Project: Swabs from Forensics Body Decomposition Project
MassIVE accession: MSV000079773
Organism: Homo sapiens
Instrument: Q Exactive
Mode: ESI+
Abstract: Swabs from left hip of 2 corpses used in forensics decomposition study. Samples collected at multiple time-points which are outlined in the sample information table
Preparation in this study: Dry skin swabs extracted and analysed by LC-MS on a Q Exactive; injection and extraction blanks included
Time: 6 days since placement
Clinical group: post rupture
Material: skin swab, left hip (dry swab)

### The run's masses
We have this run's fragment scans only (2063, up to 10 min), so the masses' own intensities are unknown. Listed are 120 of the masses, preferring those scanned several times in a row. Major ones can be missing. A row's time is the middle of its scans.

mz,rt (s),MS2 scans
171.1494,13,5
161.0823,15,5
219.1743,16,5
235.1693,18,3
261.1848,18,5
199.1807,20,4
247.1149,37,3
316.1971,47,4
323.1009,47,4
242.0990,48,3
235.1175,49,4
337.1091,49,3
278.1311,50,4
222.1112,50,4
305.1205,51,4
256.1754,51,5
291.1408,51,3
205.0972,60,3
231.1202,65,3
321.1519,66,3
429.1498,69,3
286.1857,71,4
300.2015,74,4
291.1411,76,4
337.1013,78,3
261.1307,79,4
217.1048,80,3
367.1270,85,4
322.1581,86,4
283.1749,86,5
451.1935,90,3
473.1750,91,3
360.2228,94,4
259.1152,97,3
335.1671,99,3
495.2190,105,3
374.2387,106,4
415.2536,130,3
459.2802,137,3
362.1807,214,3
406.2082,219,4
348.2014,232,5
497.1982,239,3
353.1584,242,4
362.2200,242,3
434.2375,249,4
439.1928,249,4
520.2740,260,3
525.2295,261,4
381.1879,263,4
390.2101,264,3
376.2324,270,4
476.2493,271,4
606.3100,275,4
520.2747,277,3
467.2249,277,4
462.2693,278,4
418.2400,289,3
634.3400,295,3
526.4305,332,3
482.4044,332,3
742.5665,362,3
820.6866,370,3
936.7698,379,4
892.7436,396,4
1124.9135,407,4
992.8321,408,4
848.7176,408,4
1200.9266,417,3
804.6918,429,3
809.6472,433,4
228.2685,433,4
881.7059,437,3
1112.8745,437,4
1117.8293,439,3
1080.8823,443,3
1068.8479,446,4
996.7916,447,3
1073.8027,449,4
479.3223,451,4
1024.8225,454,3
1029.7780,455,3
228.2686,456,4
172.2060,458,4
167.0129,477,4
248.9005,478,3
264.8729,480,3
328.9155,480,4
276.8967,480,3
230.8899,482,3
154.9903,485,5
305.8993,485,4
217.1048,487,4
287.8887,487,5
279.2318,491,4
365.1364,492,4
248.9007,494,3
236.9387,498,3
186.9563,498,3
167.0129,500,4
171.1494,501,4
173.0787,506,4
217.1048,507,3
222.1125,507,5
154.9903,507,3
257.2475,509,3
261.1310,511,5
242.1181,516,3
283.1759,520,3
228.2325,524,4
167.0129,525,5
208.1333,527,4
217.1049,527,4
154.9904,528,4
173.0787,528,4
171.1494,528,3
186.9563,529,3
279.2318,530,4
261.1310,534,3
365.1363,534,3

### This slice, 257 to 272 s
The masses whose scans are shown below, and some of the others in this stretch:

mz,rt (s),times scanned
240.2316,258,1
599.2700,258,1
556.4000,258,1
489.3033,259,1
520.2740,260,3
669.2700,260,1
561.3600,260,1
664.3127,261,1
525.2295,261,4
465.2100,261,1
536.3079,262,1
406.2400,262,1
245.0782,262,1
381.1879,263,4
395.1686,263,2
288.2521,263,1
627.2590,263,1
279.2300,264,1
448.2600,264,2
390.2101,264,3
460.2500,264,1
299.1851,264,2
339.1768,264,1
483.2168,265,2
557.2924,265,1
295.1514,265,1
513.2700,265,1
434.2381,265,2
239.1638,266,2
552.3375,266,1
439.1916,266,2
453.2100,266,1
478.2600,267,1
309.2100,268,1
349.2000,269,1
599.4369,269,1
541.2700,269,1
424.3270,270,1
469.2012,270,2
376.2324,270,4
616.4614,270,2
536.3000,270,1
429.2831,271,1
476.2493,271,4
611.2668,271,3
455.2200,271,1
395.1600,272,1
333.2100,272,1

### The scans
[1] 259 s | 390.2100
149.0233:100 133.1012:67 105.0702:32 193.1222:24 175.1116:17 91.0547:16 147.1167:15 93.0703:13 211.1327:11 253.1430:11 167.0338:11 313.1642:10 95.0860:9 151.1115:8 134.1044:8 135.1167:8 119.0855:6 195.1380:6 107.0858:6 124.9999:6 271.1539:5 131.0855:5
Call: Likely formula C18H28O8 ([M+NH4]+, ion C18H32NO8+). Estimated probability 0.84.
Assigned peaks:
  313.1642 = C16H25O6+ (C2H7NO2 lost)
  271.1539 = C14H23O5+ (C4H9NO3 lost)
  253.1430 = C14H21O4+ (C4H11NO4 lost)
  211.1327 = C12H19O3+ (C6H13NO5 lost)
  195.1380 = C12H19O2+ (C6H13NO6 lost)
  193.1222 = C12H17O2+ (C6H15NO6 lost)
  175.1116 = C12H15O+
  167.0338 = C8H7O4+
  151.1115 = C10H15O+
  149.0233 = C8H5O3+
  147.1167 = C11H15+
  135.1167 = C10H15+
  131.0855 = C10H11+
  119.0855 = C9H11+
  107.0858 = C8H11+
  105.0702 = C8H9+
  95.0860 = C7H11+
  93.0703 = C7H9+
  91.0547 = C7H7+

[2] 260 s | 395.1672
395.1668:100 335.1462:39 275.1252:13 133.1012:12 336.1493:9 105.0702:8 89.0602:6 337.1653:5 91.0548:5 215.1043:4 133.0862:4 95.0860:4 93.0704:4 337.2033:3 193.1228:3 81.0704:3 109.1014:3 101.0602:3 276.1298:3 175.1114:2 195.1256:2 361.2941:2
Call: Appears at about the same time as scan 1, and together they fit one molecule, C18H28O8, as [M+NH4]+ there and [M+Na]+ here. That would make the ion C18H28NaO8+.
Assigned peaks:
  395.1668 = C18H28NaO8+ (precursor)
  335.1462 = C16H24NaO6+ (C2H4O2 lost)
  275.1252 = C14H20NaO4+ (C4H8O4 lost)
  215.1043 = C12H16NaO2+ (C6H12O6 lost)
  193.1228 = C12H17O2+
  109.1014 = C8H13+
  105.0702 = C8H9+
  101.0602 = C5H9O2+
  95.0860 = C7H11+
  93.0704 = C7H9+
  91.0548 = C7H7+
  89.0602 = C4H9O2+
  81.0704 = C6H9+

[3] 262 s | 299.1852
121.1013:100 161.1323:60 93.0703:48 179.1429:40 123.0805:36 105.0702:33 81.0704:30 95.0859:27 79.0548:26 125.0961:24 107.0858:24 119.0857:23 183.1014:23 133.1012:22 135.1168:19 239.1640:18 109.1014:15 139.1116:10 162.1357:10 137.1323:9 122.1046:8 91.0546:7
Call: Likely formula C16H26O5 ([M+H]+, ion C16H27O5+). Estimated probability 0.74.
Assigned peaks:
  239.1640 = C14H23O3+ (C2H4O2 lost)
  183.1014 = C10H15O3+ (C6H12O2 lost)
  179.1429 = C12H19O+ (C4H8O4 lost)
  161.1323 = C12H17+ (C4H10O5 lost)
  139.1116 = C9H15O+ (C7H12O4 lost)
  137.1323 = C10H17+ (C6H10O5 lost)
  135.1168 = C10H15+ (C6H12O5 lost)
  125.0961 = C8H13O+ (C8H14O4 lost)
  123.0805 = C8H11O+ (C8H16O4 lost)
  121.1013 = C9H13+ (C7H14O5 lost)
  119.0857 = C9H11+ (C7H16O5 lost)
  109.1014 = C8H13+ (C8H14O5 lost)
  107.0858 = C8H11+ (C8H16O5 lost)
  105.0702 = C8H9+ (C8H18O5 lost)
  95.0859 = C7H11+
  93.0703 = C7H9+
  91.0546 = C7H7+
  81.0704 = C6H9+
  79.0548 = C6H7+

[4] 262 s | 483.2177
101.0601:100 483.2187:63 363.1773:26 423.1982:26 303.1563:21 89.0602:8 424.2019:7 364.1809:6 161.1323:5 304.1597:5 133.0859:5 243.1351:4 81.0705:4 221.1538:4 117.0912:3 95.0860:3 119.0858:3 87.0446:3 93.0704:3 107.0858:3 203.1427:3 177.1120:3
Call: Likely formula C22H36O10 ([M+Na]+, ion C22H36NaO10+). Estimated probability 0.82.
Assigned peaks:
  483.2187 = C22H36NaO10+ (precursor)
  423.1982 = C20H32NaO8+ (C2H4O2 lost)
  303.1563 = C16H24NaO4+ (C6H12O6 lost)
  243.1351 = C14H20NaO2+
  161.1323 = C12H17+
  101.0601 = C5H9O2+
  89.0602 = C4H9O2+

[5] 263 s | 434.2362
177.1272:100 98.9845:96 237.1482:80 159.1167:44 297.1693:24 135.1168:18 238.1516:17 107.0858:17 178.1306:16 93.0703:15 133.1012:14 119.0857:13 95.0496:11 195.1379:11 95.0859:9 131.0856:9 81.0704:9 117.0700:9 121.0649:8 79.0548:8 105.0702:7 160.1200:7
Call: Likely formula C20H32O9 ([M+NH4]+, ion C20H36NO9+). A better scan would help confirm this. Estimated probability 0.77.
Assigned peaks:
  297.1693 = C16H25O5+ (C4H11NO4 lost)
  237.1482 = C14H21O3+ (C6H15NO6 lost)
  195.1379 = C12H19O2+
  177.1272 = C12H17O+
  159.1167 = C12H15+
  135.1168 = C10H15+
  131.0856 = C10H11+
  121.0649 = C8H9O+
  119.0857 = C9H11+
  117.0700 = C9H9+
  107.0858 = C8H11+
  105.0702 = C8H9+
  95.0859 = C7H11+
  95.0496 = C6H7O+
  93.0703 = C7H9+
  81.0704 = C6H9+
  79.0548 = C6H7+

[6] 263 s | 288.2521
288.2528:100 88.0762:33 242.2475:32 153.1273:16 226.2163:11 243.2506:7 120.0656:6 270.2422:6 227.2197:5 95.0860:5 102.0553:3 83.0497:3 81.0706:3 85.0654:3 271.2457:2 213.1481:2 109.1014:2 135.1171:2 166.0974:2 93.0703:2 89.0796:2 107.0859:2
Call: Tentative composition C16H34NO3+. Estimated probability 0.75.
Assigned peaks:
  288.2528 = C16H34NO3+ (precursor)
  270.2422 = C16H32NO2+ (H2O lost)
  242.2475 = C15H32NO+ (CH2O2 lost)
  226.2163 = C14H28NO+ (C2H6O2 lost)
  153.1273 = C10H17O+
  135.1171 = C10H15+
  120.0656 = C4H10NO3+ (C12H24 lost)
  109.1014 = C8H13+
  107.0859 = C8H11+
  102.0553 = C4H8NO2+ (C12H26O lost)
  95.0860 = C7H11+
  93.0703 = C7H9+
  88.0762 = C4H10NO+
  85.0654 = C5H9O+
  83.0497 = C5H7O+
  81.0706 = C6H9+

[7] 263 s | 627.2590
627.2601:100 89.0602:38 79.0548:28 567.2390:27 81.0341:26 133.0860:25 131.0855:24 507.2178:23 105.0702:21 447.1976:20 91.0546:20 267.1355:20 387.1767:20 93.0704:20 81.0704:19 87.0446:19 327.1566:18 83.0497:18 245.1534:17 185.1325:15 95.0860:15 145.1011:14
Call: Tentative composition C28H44NaO14+. Another ion of the same compound would help confirm this. Estimated probability 0.56.
Assigned peaks:
  627.2601 = C28H44NaO14+ (precursor)
  567.2390 = C26H40NaO12+ (C2H4O2 lost)
  507.2178 = C24H36NaO10+ (C4H8O4 lost)
  447.1976 = C22H32NaO8+ (C6H12O6 lost)
  387.1767 = C20H28NaO6+
  145.1011 = C11H13+
  131.0855 = C10H11+
  105.0702 = C8H9+
  95.0860 = C7H11+
  93.0704 = C7H9+
  91.0546 = C7H7+
  89.0602 = C4H9O2+
  87.0446 = C4H7O2+
  83.0497 = C5H7O+
  81.0704 = C6H9+
  81.0341 = C5H5O+
  79.0548 = C6H7+

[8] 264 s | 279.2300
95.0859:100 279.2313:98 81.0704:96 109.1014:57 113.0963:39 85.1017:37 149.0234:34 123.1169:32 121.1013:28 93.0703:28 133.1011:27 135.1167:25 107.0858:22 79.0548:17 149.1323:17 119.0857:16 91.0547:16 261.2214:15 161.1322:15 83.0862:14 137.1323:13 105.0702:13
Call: Likely the lipid FA 18:3 (C18H30O2, [M+H]+). Estimated probability 0.80.
Assigned peaks:
  279.2313 = C18H31O2+ (precursor)
  261.2214 = C18H29O+ (H2O lost)
  161.1322 = C12H17+ (C6H14O2 lost)
  149.1323 = C11H17+ (C7H14O2 lost)
  137.1323 = C10H17+ (C8H14O2 lost)
  135.1167 = C10H15+ (C8H16O2 lost)
  123.1169 = C9H15+ (C9H16O2 lost)
  121.1013 = C9H13+ (C9H18O2 lost)
  119.0857 = C9H11+ (C9H20O2 lost)
  113.0963 = C7H13O+ (C11H18O lost)
  109.1014 = C8H13+ (C10H18O2 lost)
  107.0858 = C8H11+ (C10H20O2 lost)
  105.0702 = C8H9+ (C10H22O2 lost)
  95.0859 = C7H11+ (C11H20O2 lost)
  93.0703 = C7H9+ (C11H22O2 lost)
  91.0547 = C7H7+ (C11H24O2 lost)
  85.1017 = C6H13+ (C12H18O2 lost)
  83.0862 = C6H11+ (C12H20O2 lost)
  81.0704 = C6H9+ (C12H22O2 lost)
  79.0548 = C6H7+

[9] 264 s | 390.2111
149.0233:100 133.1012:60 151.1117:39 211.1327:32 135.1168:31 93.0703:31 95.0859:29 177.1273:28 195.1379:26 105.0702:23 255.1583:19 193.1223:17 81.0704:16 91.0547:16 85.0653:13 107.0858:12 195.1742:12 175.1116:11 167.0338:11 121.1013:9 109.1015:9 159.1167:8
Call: Likely formula C18H28O8 ([M+NH4]+, ion C18H32NO8+). Estimated probability 0.83.
Assigned peaks:
  255.1583 = C14H23O4+ (C4H9NO4 lost)
  211.1327 = C12H19O3+ (C6H13NO5 lost)
  195.1742 = C13H23O+ (C5H9NO7 lost)
  195.1379 = C12H19O2+ (C6H13NO6 lost)
  193.1223 = C12H17O2+ (C6H15NO6 lost)
  177.1273 = C12H17O+
  175.1116 = C12H15O+
  167.0338 = C8H7O4+
  159.1167 = C12H15+
  151.1117 = C10H15O+
  149.0233 = C8H5O3+
  135.1168 = C10H15+
  121.1013 = C9H13+
  109.1015 = C8H13+
  107.0858 = C8H11+
  105.0702 = C8H9+
  95.0859 = C7H11+
  93.0703 = C7H9+
  91.0547 = C7H7+
  85.0653 = C5H9O+
  81.0704 = C6H9+

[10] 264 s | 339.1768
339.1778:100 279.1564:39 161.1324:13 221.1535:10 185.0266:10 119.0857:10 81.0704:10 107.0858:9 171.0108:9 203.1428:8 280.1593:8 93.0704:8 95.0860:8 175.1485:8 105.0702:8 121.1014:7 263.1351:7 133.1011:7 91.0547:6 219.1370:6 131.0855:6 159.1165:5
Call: Neutral losses: C2H4O2 to 279.1564. Small ions: 93.0704 C7H9+, 91.0547 C7H7+, 81.0704 C6H9+. Commonly read as 91.0547 (benzyl or tropylium), though other structures fit.

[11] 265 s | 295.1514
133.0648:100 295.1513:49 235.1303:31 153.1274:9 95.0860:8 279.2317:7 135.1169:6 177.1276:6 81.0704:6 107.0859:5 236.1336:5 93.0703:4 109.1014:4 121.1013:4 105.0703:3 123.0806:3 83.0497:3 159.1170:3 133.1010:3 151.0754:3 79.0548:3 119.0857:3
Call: Tentative composition C14H24NaO5+. Another ion of the same compound would help confirm this. Estimated probability 0.59.
Assigned peaks:
  295.1513 = C14H24NaO5+ (precursor)
  235.1303 = C12H20NaO3+ (C2H4O2 lost)
  177.1276 = C12H17O+
  153.1274 = C10H17O+ (C4H7NaO4 lost)
  135.1169 = C10H15+ (C4H9NaO5 lost)
  133.0648 = C9H9O+
  107.0859 = C8H11+ (C6H13NaO5 lost)
  95.0860 = C7H11+
  93.0703 = C7H9+
  81.0704 = C6H9+

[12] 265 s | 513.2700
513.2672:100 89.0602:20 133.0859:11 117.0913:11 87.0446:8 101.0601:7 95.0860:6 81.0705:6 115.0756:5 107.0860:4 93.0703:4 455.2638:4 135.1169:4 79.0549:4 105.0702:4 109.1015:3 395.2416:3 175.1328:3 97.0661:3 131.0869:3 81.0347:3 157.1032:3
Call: Small ions: 89.0602 C4H9O2+, 87.0446 C4H7O2+, 81.0705 C6H9+, 79.0549 C6H7+. Commonly read as 89.0602 (polyethylene glycol unit), though other structures fit. Candidate ion formulas, none certain: C26H41O10+, score 0.15.

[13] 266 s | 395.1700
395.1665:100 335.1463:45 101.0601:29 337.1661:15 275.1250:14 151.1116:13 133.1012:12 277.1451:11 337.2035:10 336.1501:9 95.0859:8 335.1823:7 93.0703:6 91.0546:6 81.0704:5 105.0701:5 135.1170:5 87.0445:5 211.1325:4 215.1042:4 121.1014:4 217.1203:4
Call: Appears at about the same time as scan 1, and the two masses fit one molecule, C18H28O8, as [M+NH4]+ there and [M+Na]+ here. That would make the ion C18H28NaO8+.
Assigned peaks:
  395.1665 = C18H28NaO8+ (precursor)
  335.1463 = C16H24NaO6+ (C2H4O2 lost)
  277.1451 = C16H21O4+
  275.1250 = C14H20NaO4+ (C4H8O4 lost)
  215.1042 = C12H16NaO2+ (C6H12O6 lost)
  151.1116 = C10H15O+
  135.1170 = C10H15+
  121.1014 = C9H13+
  105.0701 = C8H9+
  101.0601 = C5H9O2+
  95.0859 = C7H11+
  93.0703 = C7H9+
  91.0546 = C7H7+
  87.0445 = C4H7O2+
  81.0704 = C6H9+

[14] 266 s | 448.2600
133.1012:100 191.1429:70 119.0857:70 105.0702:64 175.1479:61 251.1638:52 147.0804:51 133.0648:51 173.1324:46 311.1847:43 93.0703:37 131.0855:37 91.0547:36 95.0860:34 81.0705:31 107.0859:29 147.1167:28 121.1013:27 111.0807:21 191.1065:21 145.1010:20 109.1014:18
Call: Small ions: 81.0705 C6H9+.

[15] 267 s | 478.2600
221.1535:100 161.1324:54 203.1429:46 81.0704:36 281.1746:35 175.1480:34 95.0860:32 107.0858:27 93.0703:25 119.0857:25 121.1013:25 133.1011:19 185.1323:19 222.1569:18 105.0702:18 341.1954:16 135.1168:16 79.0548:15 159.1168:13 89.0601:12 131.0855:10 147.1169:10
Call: Appears at about the same time as scan 4, and together they fit one molecule, C22H36O10, as [M+Na]+ there and [M+NH4]+ here. The ion is then C22H40NO10+.
Assigned peaks:
  341.1954 = C18H29O6+ (C4H11NO4 lost)
  281.1746 = C16H25O4+ (C6H15NO6 lost)
  221.1535 = C14H21O2+
  203.1429 = C14H19O+
  185.1323 = C14H17+
  175.1480 = C13H19+
  161.1324 = C12H17+
  159.1168 = C12H15+
  147.1169 = C11H15+
  135.1168 = C10H15+
  131.0855 = C10H11+
  121.1013 = C9H13+
  119.0857 = C9H11+
  107.0858 = C8H11+
  105.0702 = C8H9+
  95.0860 = C7H11+
  93.0703 = C7H9+
  89.0601 = C4H9O2+
  81.0704 = C6H9+
  79.0548 = C6H7+

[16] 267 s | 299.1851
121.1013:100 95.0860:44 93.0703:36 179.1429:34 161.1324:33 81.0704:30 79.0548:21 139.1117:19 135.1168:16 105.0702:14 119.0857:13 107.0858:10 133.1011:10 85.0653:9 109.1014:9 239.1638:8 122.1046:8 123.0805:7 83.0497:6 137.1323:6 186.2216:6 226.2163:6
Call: Likely formula C16H26O5 ([M+H]+, ion C16H27O5+). Estimated probability 0.73.
Assigned peaks:
  239.1638 = C14H23O3+ (C2H4O2 lost)
  179.1429 = C12H19O+ (C4H8O4 lost)
  161.1324 = C12H17+ (C4H10O5 lost)
  139.1117 = C9H15O+ (C7H12O4 lost)
  137.1323 = C10H17+ (C6H10O5 lost)
  135.1168 = C10H15+ (C6H12O5 lost)
  123.0805 = C8H11O+ (C8H16O4 lost)
  121.1013 = C9H13+ (C7H14O5 lost)
  119.0857 = C9H11+ (C7H16O5 lost)
  109.1014 = C8H13+ (C8H14O5 lost)
  107.0858 = C8H11+ (C8H16O5 lost)
  105.0702 = C8H9+ (C8H18O5 lost)
  95.0860 = C7H11+
  93.0703 = C7H9+
  85.0653 = C5H9O+
  83.0497 = C5H7O+
  81.0704 = C6H9+
  79.0548 = C6H7+

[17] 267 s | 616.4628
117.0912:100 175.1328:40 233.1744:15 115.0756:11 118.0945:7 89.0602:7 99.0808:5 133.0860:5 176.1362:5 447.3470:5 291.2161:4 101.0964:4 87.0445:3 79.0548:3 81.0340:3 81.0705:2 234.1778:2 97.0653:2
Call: PPG (10), CC(O)COC(C)COC(C)COC(C)COC(C)COC(C)COC(C)COC(C)COC(C)COC(C)CO or a close isomer (C30H62O11, [M+NH4]+). Estimated probability 0.93. Class: Organooxygen compounds.
Structure candidates for C30H62O11 [M+NH4]+, most likely first:
  PPG (10), CC(O)COC(C)COC(C)COC(C)COC(C)COC(C)COC(C)COC(C)COC(C)COC(C)CO (0.47)
  CC(O)COC(C)COC(C)COC(C)COC(C)COCC(C)OCC(C)OCC(C)OCC(C)OCC(C)O (0.10)
  not listed (0.43)
Assigned peaks:
  291.2161 = C15H31O5+
  233.1744 = C12H25O4+
  175.1328 = C9H19O3+
  117.0912 = C6H13O2+
  115.0756 = C6H11O2+
  99.0808 = C6H11O+
  89.0602 = C4H9O2+

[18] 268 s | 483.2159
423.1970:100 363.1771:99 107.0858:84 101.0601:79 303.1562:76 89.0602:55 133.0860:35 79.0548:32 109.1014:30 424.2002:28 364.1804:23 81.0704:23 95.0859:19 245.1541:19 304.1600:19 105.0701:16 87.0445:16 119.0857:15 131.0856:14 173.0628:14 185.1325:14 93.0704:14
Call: Likely formula C22H36O10 ([M+Na]+, ion C22H36NaO10+). Estimated probability 0.82.
Assigned peaks:
  423.1970 = C20H32NaO8+ (C2H4O2 lost)
  303.1562 = C16H24NaO4+ (C6H12O6 lost)
  131.0856 = C10H11+
  119.0857 = C9H11+
  109.1014 = C8H13+
  107.0858 = C8H11+
  105.0701 = C8H9+
  101.0601 = C5H9O2+
  95.0859 = C7H11+
  93.0704 = C7H9+
  89.0602 = C4H9O2+
  87.0445 = C4H7O2+
  81.0704 = C6H9+
  79.0548 = C6H7+

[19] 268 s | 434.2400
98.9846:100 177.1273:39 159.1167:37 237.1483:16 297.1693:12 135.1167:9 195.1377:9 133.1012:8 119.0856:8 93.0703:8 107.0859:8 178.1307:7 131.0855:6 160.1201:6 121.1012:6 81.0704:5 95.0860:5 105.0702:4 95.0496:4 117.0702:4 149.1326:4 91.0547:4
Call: Likely formula C20H32O9 ([M+NH4]+, ion C20H36NO9+). Estimated probability 0.94.
Assigned peaks:
  297.1693 = C16H25O5+ (C4H11NO4 lost)
  237.1483 = C14H21O3+ (C6H15NO6 lost)
  195.1377 = C12H19O2+
  177.1273 = C12H17O+
  159.1167 = C12H15+
  135.1167 = C10H15+
  131.0855 = C10H11+
  121.1012 = C9H13+
  119.0856 = C9H11+
  107.0859 = C8H11+
  105.0702 = C8H9+
  95.0860 = C7H11+
  95.0496 = C6H7O+
  93.0703 = C7H9+
  81.0704 = C6H9+

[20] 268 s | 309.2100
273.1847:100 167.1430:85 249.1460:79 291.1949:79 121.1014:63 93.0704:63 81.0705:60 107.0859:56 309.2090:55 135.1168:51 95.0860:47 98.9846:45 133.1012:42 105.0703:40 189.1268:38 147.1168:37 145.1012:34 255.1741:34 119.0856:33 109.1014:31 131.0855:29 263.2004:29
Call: Small ions: 81.0705 C6H9+.

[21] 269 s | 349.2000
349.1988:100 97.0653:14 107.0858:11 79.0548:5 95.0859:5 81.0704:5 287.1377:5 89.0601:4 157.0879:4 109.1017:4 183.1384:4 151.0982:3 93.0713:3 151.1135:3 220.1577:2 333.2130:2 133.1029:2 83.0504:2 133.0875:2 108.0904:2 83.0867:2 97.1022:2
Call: Tentative composition C20H29O5+. Estimated probability 0.69.
Assigned peaks:
  349.1988 = C20H29O5+ (precursor)
  183.1384 = C11H19O2+ (C9H10O3 lost)
  157.0879 = C8H13O3+ (C12H16O2 lost)
  151.1135 = C10H15O+ (C10H14O4 lost)
  151.0982 = C6H15O4+ (C14H14O lost)
  109.1017 = C8H13+
  107.0858 = C8H11+
  97.1022 = C7H13+
  97.0653 = C6H9O+
  95.0859 = C7H11+
  93.0713 = C7H9+
  83.0867 = C6H11+
  83.0504 = C5H7O+
  81.0704 = C6H9+
  79.0548 = C6H7+

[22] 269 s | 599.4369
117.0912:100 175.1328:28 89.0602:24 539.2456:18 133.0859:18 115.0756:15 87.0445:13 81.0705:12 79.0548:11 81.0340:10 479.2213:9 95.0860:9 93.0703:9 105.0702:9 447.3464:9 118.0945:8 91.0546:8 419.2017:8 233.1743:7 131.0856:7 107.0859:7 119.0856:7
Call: Comes out with scan 17, and together they fit one molecule, C30H62O11, as [M+NH4]+ there and [M+H]+ here. So this ion is probably C30H63O11+.
Assigned peaks:
  233.1743 = C12H25O4+
  175.1328 = C9H19O3+
  131.0856 = C10H11+
  119.0856 = C9H11+
  117.0912 = C6H13O2+
  115.0756 = C6H11O2+
  107.0859 = C8H11+
  105.0702 = C8H9+
  95.0860 = C7H11+
  93.0703 = C7H9+
  91.0546 = C7H7+
  89.0602 = C4H9O2+
  87.0445 = C4H7O2+
  81.0705 = C6H9+
  81.0340 = C5H5O+
  79.0548 = C6H7+

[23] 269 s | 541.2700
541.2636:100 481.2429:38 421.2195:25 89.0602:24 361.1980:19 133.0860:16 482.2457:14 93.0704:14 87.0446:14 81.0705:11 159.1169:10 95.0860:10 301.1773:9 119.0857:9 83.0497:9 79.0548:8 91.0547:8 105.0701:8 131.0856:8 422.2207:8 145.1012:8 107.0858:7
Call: Small ions: 91.0547 C7H7+, 89.0602 C4H9O2+, 87.0446 C4H7O2+, 81.0705 C6H9+, 79.0548 C6H7+. Commonly read as 91.0547 (benzyl or tropylium), 89.0602 (polyethylene glycol unit), though other structures fit.

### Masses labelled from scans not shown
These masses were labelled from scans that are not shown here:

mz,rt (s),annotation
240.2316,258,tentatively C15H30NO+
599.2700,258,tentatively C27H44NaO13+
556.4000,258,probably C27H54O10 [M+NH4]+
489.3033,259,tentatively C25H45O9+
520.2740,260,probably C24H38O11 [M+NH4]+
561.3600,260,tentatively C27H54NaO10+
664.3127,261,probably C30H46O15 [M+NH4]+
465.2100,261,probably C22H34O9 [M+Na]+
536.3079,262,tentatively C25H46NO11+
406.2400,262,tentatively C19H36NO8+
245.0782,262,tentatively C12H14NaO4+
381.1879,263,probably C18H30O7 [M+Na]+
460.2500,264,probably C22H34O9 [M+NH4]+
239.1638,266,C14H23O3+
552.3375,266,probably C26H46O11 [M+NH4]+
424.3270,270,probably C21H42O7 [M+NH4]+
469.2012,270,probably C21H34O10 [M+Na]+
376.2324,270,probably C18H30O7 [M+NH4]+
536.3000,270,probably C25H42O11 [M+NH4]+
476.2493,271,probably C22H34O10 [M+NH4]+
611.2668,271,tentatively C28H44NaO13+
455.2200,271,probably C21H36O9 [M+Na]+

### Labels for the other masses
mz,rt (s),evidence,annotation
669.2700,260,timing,probably [M+Na]+ of the molecule that gives 664.3127 (C30H46O15)
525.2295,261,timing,probably [M+Na]+ of the molecule that gives 520.2740 (C24H38O11)
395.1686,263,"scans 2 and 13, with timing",probably [M+Na]+ of the molecule that gives 390.2101 (C18H28O8)
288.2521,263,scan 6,tentatively C16H34NO3+
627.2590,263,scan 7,tentatively C28H44NaO14+
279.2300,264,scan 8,"likely FA 18:3, C18H30O2 [M+H]+"
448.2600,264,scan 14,no label
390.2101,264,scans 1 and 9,probably C18H28O8 [M+NH4]+
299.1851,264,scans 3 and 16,probably C16H26O5 [M+H]+
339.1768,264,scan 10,no label
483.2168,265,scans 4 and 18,probably C22H36O10 [M+Na]+
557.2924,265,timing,probably [M+Na]+ of the molecule that gives 552.3375 (C26H46O11)
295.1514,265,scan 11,tentatively C14H24NaO5+
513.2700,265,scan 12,no label
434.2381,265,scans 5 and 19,probably C20H32O9 [M+NH4]+
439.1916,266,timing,probably [M+Na]+ of the molecule that gives 434.2381 (C20H32O9)
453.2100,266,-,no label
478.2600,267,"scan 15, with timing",probably [M+NH4]+ of the molecule that gives 483.2168 (C22H36O10)
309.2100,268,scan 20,no label
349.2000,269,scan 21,tentatively C20H29O5+
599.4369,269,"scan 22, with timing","probably [M+H]+ of the molecule that gives 616.4614 (PPG (10) or an isomer), usually a lab contaminant"
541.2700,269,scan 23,no label
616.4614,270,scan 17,"PPG (10) or an isomer, C30H62O11 [M+NH4]+, usually a lab contaminant"
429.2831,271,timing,probably [M+Na]+ of the molecule that gives 424.3270 (C21H42O7)
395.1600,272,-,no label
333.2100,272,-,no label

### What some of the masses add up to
- At 260 s, 2 masses probably come from one molecule, C24H38O11: 520.2740 [M+NH4]+ and 525.2295 [M+Na]+.
- At 261 s, 2 masses probably come from one molecule, C30H46O15: 664.3127 [M+NH4]+ and 669.2700 [M+Na]+.
- At 264 s, 2 masses probably come from one molecule, C18H28O8: 390.2101 [M+NH4]+ and 395.1686 [M+Na]+.
- At 265 s, 2 masses probably come from one molecule, C22H36O10: 483.2168 [M+Na]+ and 478.2600 [M+NH4]+.
- At 265 s, 2 masses probably come from one molecule, C20H32O9: 434.2381 [M+NH4]+ and 439.1916 [M+Na]+.
- At 266 s, 2 masses probably come from one molecule, C26H46O11: 552.3375 [M+NH4]+ and 557.2924 [M+Na]+.
- At 270 s, 2 masses probably come from one molecule, C21H42O7: 424.3270 [M+NH4]+ and 429.2831 [M+Na]+.
- At 270 s, 2 masses probably come from one molecule, PPG (10) or an isomer (C30H62O11), usually a lab contaminant: 616.4614 [M+NH4]+ and 599.4369 [M+H]+.